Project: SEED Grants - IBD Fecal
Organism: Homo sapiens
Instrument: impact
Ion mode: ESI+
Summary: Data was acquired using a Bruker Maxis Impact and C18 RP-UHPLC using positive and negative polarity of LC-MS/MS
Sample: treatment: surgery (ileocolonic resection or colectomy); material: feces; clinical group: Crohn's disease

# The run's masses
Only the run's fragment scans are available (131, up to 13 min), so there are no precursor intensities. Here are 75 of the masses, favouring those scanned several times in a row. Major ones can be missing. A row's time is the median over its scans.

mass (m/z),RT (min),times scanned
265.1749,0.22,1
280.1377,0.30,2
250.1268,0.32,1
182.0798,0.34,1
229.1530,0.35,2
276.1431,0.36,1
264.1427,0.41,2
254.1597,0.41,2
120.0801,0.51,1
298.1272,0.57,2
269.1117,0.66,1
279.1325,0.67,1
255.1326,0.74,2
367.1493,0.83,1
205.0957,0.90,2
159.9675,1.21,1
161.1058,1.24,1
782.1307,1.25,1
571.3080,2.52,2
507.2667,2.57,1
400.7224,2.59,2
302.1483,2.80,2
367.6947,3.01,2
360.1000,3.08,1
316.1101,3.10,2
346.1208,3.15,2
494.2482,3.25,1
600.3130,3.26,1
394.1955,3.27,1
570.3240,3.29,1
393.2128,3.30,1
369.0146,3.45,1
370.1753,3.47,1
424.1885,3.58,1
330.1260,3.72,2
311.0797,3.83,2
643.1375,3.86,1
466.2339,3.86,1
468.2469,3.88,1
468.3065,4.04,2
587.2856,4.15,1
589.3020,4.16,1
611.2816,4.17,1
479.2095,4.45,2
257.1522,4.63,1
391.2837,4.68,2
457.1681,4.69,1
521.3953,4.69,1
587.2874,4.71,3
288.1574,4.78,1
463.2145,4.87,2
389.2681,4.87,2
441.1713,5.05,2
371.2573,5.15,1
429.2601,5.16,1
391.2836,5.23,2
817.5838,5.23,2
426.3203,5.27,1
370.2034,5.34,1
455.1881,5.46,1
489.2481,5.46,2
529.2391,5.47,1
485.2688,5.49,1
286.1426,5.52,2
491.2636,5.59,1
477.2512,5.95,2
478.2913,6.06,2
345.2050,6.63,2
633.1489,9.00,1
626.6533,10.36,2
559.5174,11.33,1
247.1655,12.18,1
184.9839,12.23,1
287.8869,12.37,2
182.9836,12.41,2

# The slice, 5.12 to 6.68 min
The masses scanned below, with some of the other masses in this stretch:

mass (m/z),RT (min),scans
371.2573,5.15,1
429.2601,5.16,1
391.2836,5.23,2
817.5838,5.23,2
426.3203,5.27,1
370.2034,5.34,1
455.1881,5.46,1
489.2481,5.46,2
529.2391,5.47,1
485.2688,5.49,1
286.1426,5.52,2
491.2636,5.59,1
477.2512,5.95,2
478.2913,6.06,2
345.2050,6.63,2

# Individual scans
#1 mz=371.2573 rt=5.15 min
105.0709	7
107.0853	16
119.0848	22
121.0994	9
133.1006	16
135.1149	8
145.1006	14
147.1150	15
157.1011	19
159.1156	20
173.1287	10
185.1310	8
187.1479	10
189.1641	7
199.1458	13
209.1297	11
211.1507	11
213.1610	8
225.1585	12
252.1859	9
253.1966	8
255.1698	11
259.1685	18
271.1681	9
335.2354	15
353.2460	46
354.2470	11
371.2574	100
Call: The ion is C24H35O3+. Likely class: Steroids and steroid derivatives.
Assigned peaks: 371.2574: precursor; 353.2460: C24H33O2+ loss of H2O; 335.2354: C24H31O+ loss of 2 H2O; 271.1681: C18H23O2+; 259.1685: C17H23O2+; 252.1859: C19H24+•; 213.1610: C16H21+; 209.1297: C16H17+; 199.1458: C15H19+; 187.1479: C14H19+; 185.1310: C14H17+; 159.1156: C12H15+; 157.1011: C12H13+; 147.1150: C11H15+; 145.1006: C11H13+; 135.1149: C10H15+; 133.1006: C10H13+; 121.0994: C9H13+; 119.0848: C9H11+; 107.0853: C8H11+

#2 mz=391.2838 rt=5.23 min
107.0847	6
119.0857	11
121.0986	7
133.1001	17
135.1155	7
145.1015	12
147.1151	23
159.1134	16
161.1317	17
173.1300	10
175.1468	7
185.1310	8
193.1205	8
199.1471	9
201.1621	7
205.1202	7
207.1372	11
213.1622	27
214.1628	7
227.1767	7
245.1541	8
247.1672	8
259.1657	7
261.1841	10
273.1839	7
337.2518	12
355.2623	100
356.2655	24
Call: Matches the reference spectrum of cholic acid. Formula C24H40O5, ion [M+H-H2O]+, structure CC(CCC(=O)O)C1CCC2C3C(O)CC4CC(O)CCC4(C)C3CC(O)C12C. Alternative with the same formula: CC(CCC(=O)O)C1CCC2(O)C3C(O)CC4CC(O)CCC4(C)C3CCC12C. Compound class: Steroids and steroid derivatives.
Assigned peaks: 355.2623: C24H35O2+ loss of 2 H2O; 337.2518: C24H33O+ loss of 3 H2O; 273.1839: C18H25O2+; 261.1841: C17H25O2+; 259.1657: C17H23O2+; 247.1672: C16H23O2+; 227.1767: C17H23+; 213.1622: C16H21+; 207.1372: C13H19O2+; 201.1621: C15H21+; 199.1471: C15H19+; 193.1205: C12H17O2+; 185.1310: C14H17+; 175.1468: C13H19+; 173.1300: C13H17+; 161.1317: C12H17+; 147.1151: C11H15+; 135.1155: C10H15+; 133.1001: C10H13+; 119.0857: C9H11+; 107.0847: C8H11+

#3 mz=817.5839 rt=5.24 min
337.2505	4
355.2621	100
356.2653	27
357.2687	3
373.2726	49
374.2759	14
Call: Comes out with scan 2, and together they fit one molecule, C24H40O5, as [M+H-H2O]+ there and [2M+H]+ here. So this ion is probably C48H81O10+.
Assigned peaks: 373.2726: C24H37O3+; 355.2621: C24H35O2+; 337.2505: C24H33O+

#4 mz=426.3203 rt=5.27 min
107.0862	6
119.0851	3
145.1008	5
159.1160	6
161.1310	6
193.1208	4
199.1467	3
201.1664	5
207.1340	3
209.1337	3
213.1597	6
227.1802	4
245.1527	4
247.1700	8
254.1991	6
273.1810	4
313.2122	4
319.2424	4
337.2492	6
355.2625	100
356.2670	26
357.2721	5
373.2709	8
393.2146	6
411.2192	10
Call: Appears at about the same time as scan 2, and the two masses fit one molecule, C24H40O5, as [M+H-H2O]+ there and [M+NH4]+ here. [M+NH4]+ of C24H40O5: cholic acid, CC(CCC(=O)O)C1CCC2C3C(O)CC4CC(O)CCC4(C)C3CC(O)C12C, or an isomer much like it. Likely class: Steroids and steroid derivatives.
Assigned peaks: 373.2709: C24H37O3+ loss of 2 H2O + NH3; 355.2625: C24H35O2+; 337.2492: C24H33O+; 193.1208: C12H17O2+; 161.1310: C12H17+; 159.1160: C12H15+; 145.1008: C11H13+
Chance of each structure for C24H40O5 [M+NH4]+: cholic acid, CC(CCC(=O)O)C1CCC2C3C(O)CC4CC(O)CCC4(C)C3CC(O)C12C: 0.42; CC(CCC(=O)O)C1C(O)CC2C3C(O)CC4CCCCC4(C)C3CC(O)C21C: 0.06; CC(CCC(=O)O)C1CC(O)C2C3CCC4CC(O)CCC4(C)C3C(O)CC12C: 0.06; avicholic acid, CC(CCC(=O)O)C1C(O)CC2C3C(O)CC4CC(O)CCC4(C)C3CCC21C: 0.05; CC(CCC(=O)O)C1CCC2C3C(O)CC4CC(O)CCC4(C)C3C(O)CC12C: 0.03; not listed: 0.38

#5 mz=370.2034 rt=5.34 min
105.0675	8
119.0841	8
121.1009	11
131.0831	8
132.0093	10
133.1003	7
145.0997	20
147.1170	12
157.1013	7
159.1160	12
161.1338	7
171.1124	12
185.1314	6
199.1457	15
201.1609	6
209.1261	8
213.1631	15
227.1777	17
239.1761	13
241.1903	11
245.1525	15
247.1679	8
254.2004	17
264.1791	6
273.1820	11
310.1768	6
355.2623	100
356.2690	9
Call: The ion is C19H32NO4S+. This scan alone may not settle the call.

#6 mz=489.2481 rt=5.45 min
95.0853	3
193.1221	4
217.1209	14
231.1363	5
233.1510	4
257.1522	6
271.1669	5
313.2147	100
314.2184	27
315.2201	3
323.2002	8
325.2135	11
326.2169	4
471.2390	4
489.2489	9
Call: Best ion formula, uncertain: C27H37O8+.
Assigned peaks: 489.2489: precursor; 325.2135: C22H29O2+; 323.2002: C22H27O2+; 313.2147: C21H29O2+; 271.1669: C18H23O2+; 257.1522: C17H21O2+; 233.1510: C15H21O2+; 231.1363: C15H19O2+; 217.1209: C14H17O2+; 193.1221: C12H17O2+

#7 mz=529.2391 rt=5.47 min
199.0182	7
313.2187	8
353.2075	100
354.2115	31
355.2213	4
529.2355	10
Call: Ion C27H38NaO9+, likely [M+Na]+ of C27H38O9; structure open.
Assigned peaks: 529.2355: precursor; 355.2213: C21H32NaO3+
Chance of each structure for C27H38O9 [M+Na]+: 11-Hydroxyprogesterone 11-glucuronide, CC(=O)C1CCC2C3CCC4=CC(=O)CCC4(C)C3C(OC3OC(C(=O)O)C(O)C(O)C3O)CC12C: 0.18; not listed: 0.82

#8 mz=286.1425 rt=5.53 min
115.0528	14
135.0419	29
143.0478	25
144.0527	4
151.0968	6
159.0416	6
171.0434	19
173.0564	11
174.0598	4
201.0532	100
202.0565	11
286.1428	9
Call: C17H19NO3, seen as [M+H]+. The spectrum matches Piperine, O=C(C=CC=Cc1ccc2c(c1)OCO2)N1CCCCC1 (MSI level 2). A positional isomer or stereoisomer could give the same spectrum. Compound class: Alkaloids and derivatives.
Assigned peaks: 286.1428: precursor; 201.0532: C12H9O3+ loss of C5H11N; 171.0434: C11H7O2+; 143.0478: C10H7O+; 115.0528: C9H7+

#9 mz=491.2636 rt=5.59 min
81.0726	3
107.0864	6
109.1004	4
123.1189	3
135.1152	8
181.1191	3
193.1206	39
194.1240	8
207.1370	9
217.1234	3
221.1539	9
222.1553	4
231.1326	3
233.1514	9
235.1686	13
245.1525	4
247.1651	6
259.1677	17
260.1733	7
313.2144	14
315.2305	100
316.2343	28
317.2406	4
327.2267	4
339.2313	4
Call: Best ion formula, uncertain: C27H39O8+.
Assigned peaks: 339.2313: C23H31O2+; 315.2305: C21H31O2+; 313.2144: C21H29O2+; 259.1677: C17H23O2+; 245.1525: C16H21O2+; 235.1686: C15H23O2+; 233.1514: C15H21O2+; 207.1370: C13H19O2+; 193.1206: C12H17O2+; 135.1152: C10H15+; 109.1004: C8H13+
Chance of each structure for C27H38O8 [M+H]+: CCCCCc1cc(OC2OC(C(=O)O)C(O)C(O)C2O)c2c(c1)OC(C)(C)C1CCC(C)=CC21: 0.25; C=C(C)C1CCC(C)=CC1c1c(O)cc(CCCCC)cc1OC1OC(C(=O)O)C(O)C(O)C1O: 0.24; not listed: 0.51

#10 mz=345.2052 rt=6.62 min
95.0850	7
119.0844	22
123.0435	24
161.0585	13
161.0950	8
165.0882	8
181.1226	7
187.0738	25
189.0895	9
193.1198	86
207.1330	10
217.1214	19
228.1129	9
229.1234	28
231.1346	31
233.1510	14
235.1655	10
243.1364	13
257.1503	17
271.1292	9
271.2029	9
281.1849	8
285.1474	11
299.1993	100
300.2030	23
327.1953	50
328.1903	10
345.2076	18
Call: Level 3: C21H28O4 | [M+H]+ | 11-Nor-9-carboxy-.DELTA.9-THC or isomer | CCCCCc1cc(O)c2c(c1)OC(C)(C)C1CCC(C(=O)O)=CC21. Compound class: Organoheterocyclic compounds > Benzopyrans.
Assigned peaks: 345.2076: precursor; 327.1953: C21H27O3+ loss of H2O; 299.1993: C20H27O2+ loss of CH2O2; 257.1503: C17H21O2+ loss of C4H8O2; 231.1346: C15H19O2+; 217.1214: C14H17O2+; 193.1198: C12H17O2+; 187.0738: C12H11O2+; 161.0950: C11H13O+; 123.0435: C7H7O2+; 119.0844: C9H11+; 95.0850: C7H11+

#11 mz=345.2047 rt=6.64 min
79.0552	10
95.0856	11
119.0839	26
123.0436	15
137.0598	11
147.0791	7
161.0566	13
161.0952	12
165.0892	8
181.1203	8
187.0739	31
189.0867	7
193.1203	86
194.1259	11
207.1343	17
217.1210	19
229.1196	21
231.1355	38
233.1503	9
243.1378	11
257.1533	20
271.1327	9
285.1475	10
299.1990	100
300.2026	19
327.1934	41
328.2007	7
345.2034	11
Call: Level 3: C21H28O4 | [M+H]+ | 11-Nor-9-carboxy-.DELTA.9-THC or isomer | CCCCCc1cc(O)c2c(c1)OC(C)(C)C1CCC(C(=O)O)=CC21. Compound class: Benzopyrans.
Assigned peaks: 345.2034: precursor; 327.1934: C21H27O3+ loss of H2O; 299.1990: C20H27O2+ loss of CH2O2; 257.1533: C17H21O2+ loss of C4H8O2; 231.1355: C15H19O2+; 229.1196: C15H17O2+; 217.1210: C14H17O2+; 193.1203: C12H17O2+; 187.0739: C12H11O2+; 165.0892: C10H13O2+; 161.0952: C11H13O+; 147.0791: C10H11O+; 123.0436: C7H7O2+; 119.0839: C9H11+; 95.0856: C7H11+

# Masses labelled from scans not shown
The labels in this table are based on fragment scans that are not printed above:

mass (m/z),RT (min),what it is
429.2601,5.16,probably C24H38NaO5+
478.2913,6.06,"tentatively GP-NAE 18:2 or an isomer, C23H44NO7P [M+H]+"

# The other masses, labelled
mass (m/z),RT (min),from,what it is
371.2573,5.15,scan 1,C24H35O3+
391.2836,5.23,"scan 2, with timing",probably [M+H-H2O]+ of the molecule that gives 426.3203 (cholic acid or an isomer)
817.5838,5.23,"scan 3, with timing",probably [2M+H]+ of the molecule that gives 426.3203 (cholic acid or an isomer)
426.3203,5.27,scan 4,"cholic acid or an isomer, C24H40O5 [M+NH4]+"
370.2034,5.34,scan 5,probably C19H32NO4S+
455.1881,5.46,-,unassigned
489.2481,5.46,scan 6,tentatively C27H37O8+
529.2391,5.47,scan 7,probably C27H38O9 [M+Na]+
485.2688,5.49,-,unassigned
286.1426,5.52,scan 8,"putatively Piperine, C17H19NO3 [M+H]+"
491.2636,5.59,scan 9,tentatively C27H39O8+
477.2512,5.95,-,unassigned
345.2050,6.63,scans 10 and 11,"tentatively 11-Nor-9-carboxy-.DELTA.9-THC or an isomer, C21H28O4 [M+H]+"

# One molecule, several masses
- At 5.27 min, 3 masses probably come from one molecule, cholic acid or an isomer (C24H40O5): 426.3203 [M+NH4]+, 391.2836 [M+H-H2O]+ and 817.5838 [2M+H]+.